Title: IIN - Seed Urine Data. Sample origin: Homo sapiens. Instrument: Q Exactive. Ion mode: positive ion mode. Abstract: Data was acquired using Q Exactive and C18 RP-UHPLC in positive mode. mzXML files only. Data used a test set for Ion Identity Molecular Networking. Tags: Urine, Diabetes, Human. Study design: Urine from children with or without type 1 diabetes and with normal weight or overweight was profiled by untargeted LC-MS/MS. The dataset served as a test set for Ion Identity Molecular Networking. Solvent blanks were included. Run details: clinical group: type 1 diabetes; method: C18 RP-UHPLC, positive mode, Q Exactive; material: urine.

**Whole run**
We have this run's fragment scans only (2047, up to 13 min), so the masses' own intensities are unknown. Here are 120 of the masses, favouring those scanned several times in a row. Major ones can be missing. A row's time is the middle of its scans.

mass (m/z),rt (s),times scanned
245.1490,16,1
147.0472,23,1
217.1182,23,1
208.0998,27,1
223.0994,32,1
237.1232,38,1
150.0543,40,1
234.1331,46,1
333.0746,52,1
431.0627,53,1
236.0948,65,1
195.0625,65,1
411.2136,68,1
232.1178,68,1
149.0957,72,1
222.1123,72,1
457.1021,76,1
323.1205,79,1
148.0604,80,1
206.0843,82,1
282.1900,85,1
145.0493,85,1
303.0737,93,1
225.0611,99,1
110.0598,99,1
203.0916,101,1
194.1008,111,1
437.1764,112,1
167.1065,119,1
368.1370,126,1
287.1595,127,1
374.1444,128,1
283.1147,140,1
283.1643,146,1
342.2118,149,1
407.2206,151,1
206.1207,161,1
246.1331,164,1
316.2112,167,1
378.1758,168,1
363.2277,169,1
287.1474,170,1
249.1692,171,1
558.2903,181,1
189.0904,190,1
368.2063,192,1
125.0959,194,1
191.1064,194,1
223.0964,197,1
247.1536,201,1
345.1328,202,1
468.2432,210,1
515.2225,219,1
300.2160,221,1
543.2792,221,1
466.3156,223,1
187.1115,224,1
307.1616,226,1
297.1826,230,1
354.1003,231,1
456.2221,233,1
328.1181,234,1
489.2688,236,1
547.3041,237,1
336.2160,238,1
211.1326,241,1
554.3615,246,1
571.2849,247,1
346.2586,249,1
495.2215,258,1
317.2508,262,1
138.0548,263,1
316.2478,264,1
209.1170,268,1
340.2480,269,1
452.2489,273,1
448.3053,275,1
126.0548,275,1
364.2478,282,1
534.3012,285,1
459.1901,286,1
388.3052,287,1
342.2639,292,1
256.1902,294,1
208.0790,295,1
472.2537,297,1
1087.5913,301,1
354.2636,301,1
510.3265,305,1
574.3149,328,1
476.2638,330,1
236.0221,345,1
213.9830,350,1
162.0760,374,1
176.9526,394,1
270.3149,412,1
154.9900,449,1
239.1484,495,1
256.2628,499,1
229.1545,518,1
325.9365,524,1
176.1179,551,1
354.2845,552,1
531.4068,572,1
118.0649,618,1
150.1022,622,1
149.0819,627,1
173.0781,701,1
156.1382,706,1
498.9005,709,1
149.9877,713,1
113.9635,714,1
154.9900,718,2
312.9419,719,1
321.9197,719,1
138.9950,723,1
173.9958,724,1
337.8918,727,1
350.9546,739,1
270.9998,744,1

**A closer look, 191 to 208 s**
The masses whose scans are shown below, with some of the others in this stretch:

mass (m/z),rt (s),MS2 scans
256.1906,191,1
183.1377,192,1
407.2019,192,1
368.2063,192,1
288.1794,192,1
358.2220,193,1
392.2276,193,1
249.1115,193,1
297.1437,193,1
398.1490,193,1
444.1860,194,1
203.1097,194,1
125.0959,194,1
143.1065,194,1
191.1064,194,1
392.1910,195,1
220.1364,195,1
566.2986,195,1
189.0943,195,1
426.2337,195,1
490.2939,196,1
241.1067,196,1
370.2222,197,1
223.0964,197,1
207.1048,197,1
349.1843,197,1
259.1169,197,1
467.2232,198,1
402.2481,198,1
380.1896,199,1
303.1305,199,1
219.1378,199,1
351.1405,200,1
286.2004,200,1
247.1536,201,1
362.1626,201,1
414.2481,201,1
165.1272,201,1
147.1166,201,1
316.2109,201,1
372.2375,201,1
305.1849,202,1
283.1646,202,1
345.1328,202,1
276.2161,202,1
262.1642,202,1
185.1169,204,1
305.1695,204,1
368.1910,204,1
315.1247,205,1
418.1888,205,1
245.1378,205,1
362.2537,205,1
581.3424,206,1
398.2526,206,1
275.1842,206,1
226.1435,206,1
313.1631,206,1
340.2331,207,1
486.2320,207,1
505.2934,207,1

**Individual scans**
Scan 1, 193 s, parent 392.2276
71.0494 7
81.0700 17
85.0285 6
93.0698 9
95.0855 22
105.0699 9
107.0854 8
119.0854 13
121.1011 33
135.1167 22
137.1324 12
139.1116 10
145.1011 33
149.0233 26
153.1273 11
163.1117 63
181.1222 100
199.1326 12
Ion C18H34NO8+, likely [M+NH4]+ of C18H30O8; structure open. Confidence 0.98.
Peaks:
- 71.0494 = C4H7O+
- 81.0700 = C6H9+
- 85.0285 = C4H5O2+
- 93.0698 = C7H9+
- 95.0855 = C7H11+
- 105.0699 = C8H9+
- 107.0854 = C8H11+
- 119.0854 = C9H11+
- 121.1011 = C9H13+
- 135.1167 = C10H15+
- 137.1324 = C10H17+
- 139.1116 = C9H15O+
- 145.1011 = C11H13+
- 149.0233 = C8H5O3+
- 153.1273 = C10H17O+
- 163.1117 = C11H15O+
- 181.1222 = C11H17O2+
- 199.1326 = C11H19O3+

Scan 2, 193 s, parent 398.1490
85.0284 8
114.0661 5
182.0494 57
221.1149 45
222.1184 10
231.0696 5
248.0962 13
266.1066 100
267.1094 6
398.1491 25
Ion C16H24N5O5S+, likely [M+H]+ of C16H23N5O5S; structure open. Confidence 0.82.
Chance of each structure for C16H23N5O5S [M+H]+:
- 2-Methylthioribosyl-trans-zeatin, CSc1nc(NCC=C(C)CO)c2ncn(C3OC(CO)C(O)C3O)c2n1, p=0.49
- CSc1nc(NC(O)C=C(C)C)c2ncn(C3OC(CO)C(O)C3O)c2n1, p=0.03
- other, p=0.48
Peaks:
- 85.0284 = C4H5O2+
- 114.0661 = C4H8N3O+
- 182.0494 = C6H8N5S+
- 221.1149 = C11H15N3O2+•
- 231.0696 = C11H11N4S+
- 248.0962 = C11H14N5S+
- 266.1066 = C11H16N5OS+
- 398.1491 = C16H24N5O5S+ precursor

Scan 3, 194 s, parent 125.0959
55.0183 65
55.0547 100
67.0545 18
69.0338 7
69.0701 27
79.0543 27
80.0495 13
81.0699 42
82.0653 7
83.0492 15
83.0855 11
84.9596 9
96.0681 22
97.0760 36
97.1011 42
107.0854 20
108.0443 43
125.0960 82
Composition C8H13O+; not identified further. Confidence 0.93.
Peaks:
- 55.0183 = C3H3O+
- 55.0547 = C4H7+
- 67.0545 = C5H7+
- 69.0338 = C4H5O+
- 69.0701 = C5H9+
- 79.0543 = C6H7+
- 81.0699 = C6H9+
- 83.0492 = C5H7O+
- 83.0855 = C6H11+
- 97.1011 = C7H13+
- 107.0854 = C8H11+
- 125.0960 = C8H13O+ precursor

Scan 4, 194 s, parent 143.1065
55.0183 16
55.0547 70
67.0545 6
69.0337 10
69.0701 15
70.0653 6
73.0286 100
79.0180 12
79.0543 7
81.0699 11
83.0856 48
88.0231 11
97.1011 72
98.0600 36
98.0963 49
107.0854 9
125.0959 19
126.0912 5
Composition C8H15O2+; not identified further. Possibly formed in the source. Confidence 1.00.
Peaks:
- 55.0183 = C3H3O+
- 55.0547 = C4H7+
- 67.0545 = C5H7+
- 69.0337 = C4H5O+
- 69.0701 = C5H9+
- 73.0286 = C3H5O2+
- 79.0543 = C6H7+
- 81.0699 = C6H9+
- 83.0856 = C6H11+
- 97.1011 = C7H13+
- 107.0854 = C8H11+
- 125.0959 = C8H13O+

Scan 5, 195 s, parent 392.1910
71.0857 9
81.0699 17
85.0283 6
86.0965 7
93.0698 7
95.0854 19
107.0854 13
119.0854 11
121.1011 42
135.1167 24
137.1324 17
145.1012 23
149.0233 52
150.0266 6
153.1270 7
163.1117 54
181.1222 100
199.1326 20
Ion C17H30NO9+, likely [M+NH4]+ of C17H26O9; structure open. Confidence 0.98.
Peaks:
- 71.0857 = C5H11+
- 81.0699 = C6H9+
- 85.0283 = C4H5O2+
- 93.0698 = C7H9+
- 95.0854 = C7H11+
- 107.0854 = C8H11+
- 119.0854 = C9H11+
- 121.1011 = C9H13+
- 135.1167 = C10H15+
- 137.1324 = C10H17+
- 145.1012 = C11H13+
- 149.0233 = C8H5O3+
- 153.1270 = C10H17O+
- 163.1117 = C11H15O+
- 181.1222 = C11H17O2+
- 199.1326 = C11H19O3+

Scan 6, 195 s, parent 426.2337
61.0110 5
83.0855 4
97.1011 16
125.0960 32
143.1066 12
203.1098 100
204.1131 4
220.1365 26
Fragments with one fitting formula: 143.1066 C8H15O2+, 125.0960 C8H13O+, 97.1011 C7H13+. Candidate ion formulas, none certain: C19H40NO5S2+, score 0.08.

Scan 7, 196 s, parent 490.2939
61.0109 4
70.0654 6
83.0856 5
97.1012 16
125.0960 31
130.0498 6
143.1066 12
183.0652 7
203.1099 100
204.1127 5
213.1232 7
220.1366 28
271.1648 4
Candidate ion formulas, none certain: C23H44N3O6S+, score 0.51. Top candidate: [M+H]+ of C23H43N3O6S. If C23H44N3O6S+: peaks explained: 271.1648 C13H23N2O4+, 220.1366 C10H22NO2S+, 213.1232 C10H17N2O3+, 203.1099 C10H19O2S+, 183.0652 C9H11O4+, 143.1066 C8H15O2+, 130.0498 C5H8NO3+, 125.0960 C8H13O+, 97.1012 C7H13+, 83.0856 C6H11+, 70.0654 C4H8N+, 61.0109 C2H5S+.

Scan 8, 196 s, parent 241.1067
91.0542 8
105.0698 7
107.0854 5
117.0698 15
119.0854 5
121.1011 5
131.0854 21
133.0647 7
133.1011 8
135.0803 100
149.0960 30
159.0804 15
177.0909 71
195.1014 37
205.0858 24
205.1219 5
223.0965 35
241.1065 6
Ion C12H17O5+, likely [M+H]+ of C12H16O5; structure open. Confidence 0.81.
Peaks:
- 91.0542 = C7H7+
- 105.0698 = C8H9+
- 107.0854 = C8H11+
- 117.0698 = C9H9+
- 119.0854 = C9H11+
- 121.1011 = C9H13+
- 131.0854 = C10H11+
- 133.0647 = C9H9O+
- 133.1011 = C10H13+
- 135.0803 = C9H11O+
- 149.0960 = C10H13O+
- 159.0804 = C11H11O+
- 177.0909 = C11H13O2+
- 195.1014 = C11H15O3+
- 205.0858 = C12H13O3+
- 223.0965 = C12H15O4+
- 241.1065 = C12H17O5+ precursor

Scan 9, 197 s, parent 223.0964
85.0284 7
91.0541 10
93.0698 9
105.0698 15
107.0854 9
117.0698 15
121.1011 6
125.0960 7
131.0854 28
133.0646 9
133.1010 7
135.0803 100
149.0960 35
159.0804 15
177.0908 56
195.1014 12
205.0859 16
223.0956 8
Elutes with scan 8, and together they fit one molecule, C12H16O5, as [M+H]+ there and [M+H-H2O]+ here. That would make the ion C12H15O4+.
Peaks:
- 91.0541 = C7H7+
- 93.0698 = C7H9+
- 105.0698 = C8H9+
- 107.0854 = C8H11+
- 117.0698 = C9H9+
- 121.1011 = C9H13+
- 131.0854 = C10H11+
- 133.0646 = C9H9O+
- 133.1010 = C10H13+
- 135.0803 = C9H11O+
- 149.0960 = C10H13O+
- 159.0804 = C11H11O+
- 177.0908 = C11H13O2+
- 195.1014 = C11H15O3+
- 205.0859 = C12H13O3+
- 223.0956 = C12H15O4+ precursor

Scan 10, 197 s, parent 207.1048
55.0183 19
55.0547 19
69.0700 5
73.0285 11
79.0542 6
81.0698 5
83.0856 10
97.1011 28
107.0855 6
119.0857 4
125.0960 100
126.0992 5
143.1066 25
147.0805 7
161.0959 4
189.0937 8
Composition C9H19O3S+; not identified further. Confidence 0.97.
Peaks:
- 55.0183 = C3H3O+
- 55.0547 = C4H7+
- 69.0700 = C5H9+
- 73.0285 = C3H5O2+
- 79.0542 = C6H7+
- 81.0698 = C6H9+
- 83.0856 = C6H11+
- 97.1011 = C7H13+
- 107.0855 = C8H11+
- 119.0857 = C9H11+
- 125.0960 = C8H13O+
- 143.1066 = C8H15O2+
- 189.0937 = C9H17O2S+

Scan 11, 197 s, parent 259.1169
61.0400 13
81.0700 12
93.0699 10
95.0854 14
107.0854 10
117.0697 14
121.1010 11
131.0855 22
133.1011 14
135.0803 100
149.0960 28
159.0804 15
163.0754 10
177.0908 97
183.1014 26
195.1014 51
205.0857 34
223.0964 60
Ion C12H19O6+, likely [M+H]+ of C12H18O6; structure open. Confidence 0.97.
Peaks:
- 81.0700 = C6H9+
- 93.0699 = C7H9+
- 95.0854 = C7H11+
- 107.0854 = C8H11+
- 117.0697 = C9H9+
- 121.1010 = C9H13+
- 131.0855 = C10H11+
- 133.1011 = C10H13+
- 135.0803 = C9H11O+
- 149.0960 = C10H13O+
- 159.0804 = C11H11O+
- 163.0754 = C10H11O2+
- 177.0908 = C11H13O2+
- 183.1014 = C10H15O3+
- 195.1014 = C11H15O3+
- 205.0857 = C12H13O3+
- 223.0964 = C12H15O4+

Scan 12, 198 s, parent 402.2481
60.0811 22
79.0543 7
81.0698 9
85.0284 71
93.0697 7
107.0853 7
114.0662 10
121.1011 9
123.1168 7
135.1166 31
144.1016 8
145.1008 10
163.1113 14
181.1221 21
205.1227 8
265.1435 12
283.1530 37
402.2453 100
Candidate ion formulas, none certain: C20H36NO7+, score 0.80. If C20H36NO7+: peaks explained: 283.1530 C15H23O5+, 205.1227 C13H17O2+, 181.1221 C11H17O2+, 163.1113 C11H15O+, 145.1008 C11H13+, 135.1166 C10H15+, 123.1168 C9H15+, 121.1011 C9H13+, 107.0853 C8H11+, 93.0697 C7H9+, 85.0284 C4H5O2+, 81.0698 C6H9+, 79.0543 C6H7+.

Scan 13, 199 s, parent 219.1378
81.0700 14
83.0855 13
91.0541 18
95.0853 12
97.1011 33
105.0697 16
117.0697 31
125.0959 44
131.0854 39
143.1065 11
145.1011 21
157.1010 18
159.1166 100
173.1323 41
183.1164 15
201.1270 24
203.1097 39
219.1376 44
Composition C14H19O2+; not identified further. Confidence 1.00.
Peaks:
- 81.0700 = C6H9+
- 83.0855 = C6H11+
- 91.0541 = C7H7+
- 95.0853 = C7H11+
- 97.1011 = C7H13+
- 105.0697 = C8H9+
- 117.0697 = C9H9+
- 125.0959 = C8H13O+
- 131.0854 = C10H11+
- 143.1065 = C8H15O2+
- 145.1011 = C11H13+
- 157.1010 = C12H13+
- 159.1166 = C12H15+
- 173.1323 = C13H17+
- 183.1164 = C14H15+
- 201.1270 = C14H17O+
- 219.1376 = C14H19O2+ precursor

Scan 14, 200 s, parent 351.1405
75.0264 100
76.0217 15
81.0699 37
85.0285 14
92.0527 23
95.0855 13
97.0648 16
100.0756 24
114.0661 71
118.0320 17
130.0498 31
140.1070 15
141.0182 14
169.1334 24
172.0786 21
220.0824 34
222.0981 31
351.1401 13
Tentative composition C16H24NaO7+. Another ion of the same compound would help confirm this. Some main peaks are unassigned, so the spectrum may be mixed.

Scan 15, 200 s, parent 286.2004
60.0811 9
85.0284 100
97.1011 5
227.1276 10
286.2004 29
Composition C15H28NO4+; not identified further. Confidence 1.00.
Peaks:
- 60.0811 = C3H10N+
- 85.0284 = C4H5O2+
- 97.1011 = C7H13+
- 227.1276 = C12H19O4+
- 286.2004 = C15H28NO4+ precursor

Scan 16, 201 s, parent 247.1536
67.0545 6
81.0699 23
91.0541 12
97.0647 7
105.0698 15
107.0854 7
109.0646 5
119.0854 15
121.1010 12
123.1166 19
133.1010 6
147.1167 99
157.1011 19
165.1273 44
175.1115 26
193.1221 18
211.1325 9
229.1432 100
Ion C12H23O5+, likely [M+H]+ of C12H22O5; structure open. Confidence 1.00.
Chance of each structure for C12H22O5 [M+H]+:
- 3-hydroxydodecanedioic acid, O=C(O)CCCCCCCCC(O)CC(=O)O, p=0.43
- 6-hydroxydodecanedioic acid, O=C(O)CCCCCC(O)CCCCC(=O)O, p=0.08
- 5-hydroxydodecanedioic acid, O=C(O)CCCCCCC(O)CCCC(=O)O, p=0.05
- other, p=0.44
Peaks:
- 67.0545 = C5H7+
- 81.0699 = C6H9+
- 91.0541 = C7H7+
- 97.0647 = C6H9O+
- 105.0698 = C8H9+
- 107.0854 = C8H11+
- 109.0646 = C7H9O+
- 119.0854 = C9H11+
- 121.1010 = C9H13+
- 123.1166 = C9H15+
- 133.1010 = C10H13+
- 147.1167 = C11H15+
- 157.1011 = C12H13+
- 165.1273 = C11H17O+
- 175.1115 = C12H15O+
- 193.1221 = C12H17O2+
- 211.1325 = C12H19O3+
- 229.1432 = C12H21O4+

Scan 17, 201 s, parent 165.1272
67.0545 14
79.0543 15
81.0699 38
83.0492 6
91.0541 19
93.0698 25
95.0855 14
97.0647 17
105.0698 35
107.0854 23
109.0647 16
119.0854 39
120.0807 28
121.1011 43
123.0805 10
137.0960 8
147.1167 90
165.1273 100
Level 4: C11H17O+.
Peaks:
- 67.0545 = C5H7+
- 79.0543 = C6H7+
- 81.0699 = C6H9+
- 83.0492 = C5H7O+
- 91.0541 = C7H7+
- 93.0698 = C7H9+
- 95.0855 = C7H11+
- 97.0647 = C6H9O+
- 105.0698 = C8H9+
- 107.0854 = C8H11+
- 109.0647 = C7H9O+
- 119.0854 = C9H11+
- 121.1011 = C9H13+
- 123.0805 = C8H11O+
- 137.0960 = C9H13O+
- 147.1167 = C11H15+
- 165.1273 = C11H17O+ precursor

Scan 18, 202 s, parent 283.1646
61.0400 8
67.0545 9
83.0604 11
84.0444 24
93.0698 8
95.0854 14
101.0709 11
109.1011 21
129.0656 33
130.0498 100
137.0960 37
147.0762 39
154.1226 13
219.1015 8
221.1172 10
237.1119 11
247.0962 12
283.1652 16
Composition C14H23N2O4+; not identified further. Confidence 0.99. Likely class: Carboxylic acids and derivatives.
Peaks:
- 67.0545 = C5H7+
- 83.0604 = C4H7N2+
- 84.0444 = C4H6NO+
- 93.0698 = C7H9+
- 95.0854 = C7H11+
- 101.0709 = C4H9N2O+
- 109.1011 = C8H13+
- 129.0656 = C5H9N2O2+
- 130.0498 = C5H8NO3+
- 137.0960 = C9H13O+
- 147.0762 = C5H11N2O3+
- 154.1226 = C9H16NO+
- 219.1015 = C13H15O3+
- 221.1172 = C13H17O3+
- 237.1119 = C13H17O4+
- 283.1652 = C14H23N2O4+ precursor

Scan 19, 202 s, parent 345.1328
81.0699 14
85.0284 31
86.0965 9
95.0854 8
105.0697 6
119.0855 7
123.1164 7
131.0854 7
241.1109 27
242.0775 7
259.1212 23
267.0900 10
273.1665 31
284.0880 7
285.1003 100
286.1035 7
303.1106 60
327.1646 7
Fragments with one fitting formula: 131.0854 C10H11+, 123.1164 C9H15+, 119.0855 C9H11+, 105.0697 C8H9+, 95.0854 C7H11+, 86.0965 C5H12N+, 85.0284 C4H5O2+, 81.0699 C6H9+.

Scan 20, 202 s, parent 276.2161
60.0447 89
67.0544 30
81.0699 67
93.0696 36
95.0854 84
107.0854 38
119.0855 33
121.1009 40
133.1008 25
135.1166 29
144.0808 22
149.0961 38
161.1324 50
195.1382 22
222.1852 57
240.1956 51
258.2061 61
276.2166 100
Composition C14H30NO4+; not identified further. Confidence 0.93.
Peaks:
- 60.0447 = C2H6NO+
- 67.0544 = C5H7+
- 81.0699 = C6H9+
- 93.0696 = C7H9+
- 95.0854 = C7H11+
- 107.0854 = C8H11+
- 119.0855 = C9H11+
- 121.1009 = C9H13+
- 133.1008 = C10H13+
- 135.1166 = C10H15+
- 149.0961 = C10H13O+
- 161.1324 = C12H17+
- 195.1382 = C12H19O2+
- 222.1852 = C14H24NO+
- 240.1956 = C14H26NO2+
- 258.2061 = C14H28NO3+
- 276.2166 = C14H30NO4+ precursor

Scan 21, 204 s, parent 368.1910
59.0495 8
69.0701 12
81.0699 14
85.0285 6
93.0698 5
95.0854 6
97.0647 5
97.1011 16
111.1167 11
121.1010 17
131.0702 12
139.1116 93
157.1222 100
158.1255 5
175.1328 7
Ion C15H30NO9+, likely [M+NH4]+ of C15H26O9; structure open. Confidence 0.94.
Peaks:
- 59.0495 = C3H7O+
- 69.0701 = C5H9+
- 81.0699 = C6H9+
- 85.0285 = C4H5O2+
- 93.0698 = C7H9+
- 95.0854 = C7H11+
- 97.0647 = C6H9O+
- 97.1011 = C7H13+
- 111.1167 = C8H15+
- 121.1010 = C9H13+
- 131.0702 = C6H11O3+
- 139.1116 = C9H15O+
- 157.1222 = C9H17O2+
- 175.1328 = C9H19O3+

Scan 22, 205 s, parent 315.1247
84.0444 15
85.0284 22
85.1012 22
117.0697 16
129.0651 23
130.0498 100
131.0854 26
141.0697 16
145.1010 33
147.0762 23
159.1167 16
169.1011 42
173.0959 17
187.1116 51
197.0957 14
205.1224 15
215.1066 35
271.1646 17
Fragments with one fitting formula: 169.1011 C13H13+, 159.1167 C12H15+, 145.1010 C11H13+, 141.0697 C11H9+, 131.0854 C10H11+, 117.0697 C9H9+, 85.1012 C6H13+, 85.0284 C4H5O2+, 84.0444 C4H6NO+. Often a marker: 84.0444 (glutamate or glutamine fragment); isomers are possible.

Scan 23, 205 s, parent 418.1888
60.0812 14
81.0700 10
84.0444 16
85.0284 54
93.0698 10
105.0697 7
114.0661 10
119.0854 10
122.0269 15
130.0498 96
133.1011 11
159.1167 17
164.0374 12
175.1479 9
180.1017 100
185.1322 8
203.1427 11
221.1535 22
Candidate ion formulas, none certain: C19H32NO7S+, score 0.81. If C19H32NO7S+: assigned ions: 221.1535 C14H21O2+, 203.1427 C14H19O+, 185.1322 C14H17+, 180.1017 C10H14NO2+, 175.1479 C13H19+, 164.0374 C5H10NO3S+, 159.1167 C12H15+, 133.1011 C10H13+, 119.0854 C9H11+, 105.0697 C8H9+, 93.0698 C7H9+, 85.0284 C4H5O2+, 81.0700 C6H9+.

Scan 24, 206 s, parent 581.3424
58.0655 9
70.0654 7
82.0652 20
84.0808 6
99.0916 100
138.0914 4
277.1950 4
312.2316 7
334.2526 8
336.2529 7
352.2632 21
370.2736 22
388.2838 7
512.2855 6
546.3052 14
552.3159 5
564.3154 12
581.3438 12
Losses from the precursor: NH3 to 564.3154, H2O + NH3 to 546.3052. Candidate ion formulas, none certain: C30H49N2O9+, score 0.86. If C30H49N2O9+: fragment formulas: 564.3154 C30H46NO9+, 552.3159 C29H46NO9+, 546.3052 C30H44NO8+, 512.2855 C26H42NO9+, 388.2838 C24H38NO3+, 370.2736 C24H36NO2+, 352.2632 C24H34NO+, 336.2529 C20H34NO3+, 312.2316 C21H30NO+, 277.1950 C21H25+, 138.0914 C8H12NO+, 99.0916 C5H11N2+, 84.0808 C5H10N+, 82.0652 C5H8N+, 70.0654 C4H8N+, 58.0655 C3H8N+.

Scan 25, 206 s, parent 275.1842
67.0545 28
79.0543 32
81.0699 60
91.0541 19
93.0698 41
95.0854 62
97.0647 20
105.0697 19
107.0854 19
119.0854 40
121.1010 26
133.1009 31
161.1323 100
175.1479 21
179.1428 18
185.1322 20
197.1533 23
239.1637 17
Ion C14H27O5+, likely [M+H]+ of C14H26O5; structure open. Confidence 0.98.
Peaks:
- 67.0545 = C5H7+
- 79.0543 = C6H7+
- 81.0699 = C6H9+
- 91.0541 = C7H7+
- 93.0698 = C7H9+
- 95.0854 = C7H11+
- 97.0647 = C6H9O+
- 105.0697 = C8H9+
- 107.0854 = C8H11+
- 119.0854 = C9H11+
- 121.1010 = C9H13+
- 133.1009 = C10H13+
- 161.1323 = C12H17+
- 175.1479 = C13H19+
- 179.1428 = C12H19O+
- 185.1322 = C14H17+
- 197.1533 = C12H21O2+
- 239.1637 = C14H23O3+

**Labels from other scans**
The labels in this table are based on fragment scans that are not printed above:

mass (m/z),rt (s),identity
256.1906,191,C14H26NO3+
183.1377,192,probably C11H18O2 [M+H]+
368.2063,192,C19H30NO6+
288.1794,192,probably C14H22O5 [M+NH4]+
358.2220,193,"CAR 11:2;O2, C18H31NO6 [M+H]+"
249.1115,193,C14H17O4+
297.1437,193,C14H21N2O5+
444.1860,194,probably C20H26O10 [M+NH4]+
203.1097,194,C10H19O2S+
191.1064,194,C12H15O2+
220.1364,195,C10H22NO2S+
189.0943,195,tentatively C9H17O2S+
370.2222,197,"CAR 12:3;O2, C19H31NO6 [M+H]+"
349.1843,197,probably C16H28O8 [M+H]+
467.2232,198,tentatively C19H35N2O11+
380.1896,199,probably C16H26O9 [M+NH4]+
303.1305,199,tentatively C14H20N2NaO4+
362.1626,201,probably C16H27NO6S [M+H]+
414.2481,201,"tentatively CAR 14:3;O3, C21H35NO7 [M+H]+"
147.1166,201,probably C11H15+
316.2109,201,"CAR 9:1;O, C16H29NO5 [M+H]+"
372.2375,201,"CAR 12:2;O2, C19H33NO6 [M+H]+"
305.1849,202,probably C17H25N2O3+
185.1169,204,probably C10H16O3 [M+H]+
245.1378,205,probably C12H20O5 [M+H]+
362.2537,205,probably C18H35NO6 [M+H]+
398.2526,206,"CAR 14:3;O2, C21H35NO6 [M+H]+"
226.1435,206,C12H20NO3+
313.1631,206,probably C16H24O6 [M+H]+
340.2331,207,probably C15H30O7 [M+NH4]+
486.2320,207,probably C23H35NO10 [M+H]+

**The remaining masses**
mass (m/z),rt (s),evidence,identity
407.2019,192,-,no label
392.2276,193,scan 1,probably C18H30O8 [M+NH4]+
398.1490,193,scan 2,probably C16H23N5O5S [M+H]+
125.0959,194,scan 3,C8H13O+
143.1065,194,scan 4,C8H15O2+
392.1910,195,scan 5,probably C17H26O9 [M+NH4]+
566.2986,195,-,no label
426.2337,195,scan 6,no label
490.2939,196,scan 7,no label
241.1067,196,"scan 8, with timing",probably [M+H-H2O]+ of the molecule that gives 259.1169 (C12H18O6)
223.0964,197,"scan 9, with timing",probably [M+H-2H2O]+ of the molecule that gives 259.1169 (C12H18O6)
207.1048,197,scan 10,C9H19O3S+
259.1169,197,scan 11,probably C12H18O6 [M+H]+
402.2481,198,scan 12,no label
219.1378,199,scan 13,C14H19O2+
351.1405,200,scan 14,tentatively C16H24NaO7+ (the spectrum may be mixed)
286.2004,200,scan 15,C15H28NO4+
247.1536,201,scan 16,probably C12H22O5 [M+H]+
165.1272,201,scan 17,C11H17O+
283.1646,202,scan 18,C14H23N2O4+
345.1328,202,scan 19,no label
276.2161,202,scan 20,C14H30NO4+
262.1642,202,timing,probably [M+NH4]+ of the molecule that gives 245.1378 (C12H20O5)
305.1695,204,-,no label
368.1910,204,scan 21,probably C15H26O9 [M+NH4]+
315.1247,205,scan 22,no label
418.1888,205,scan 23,no label
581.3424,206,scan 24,no label
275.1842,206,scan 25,probably C14H26O5 [M+H]+
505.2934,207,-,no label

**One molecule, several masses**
- At 197 s, 3 masses probably come from one molecule, C12H18O6: 259.1169 [M+H]+, 241.1067 [M+H-H2O]+ and 223.0964 [M+H-2H2O]+.
- At 205 s, 2 masses probably come from one molecule, C12H20O5: 245.1378 [M+H]+ and 262.1642 [M+NH4]+.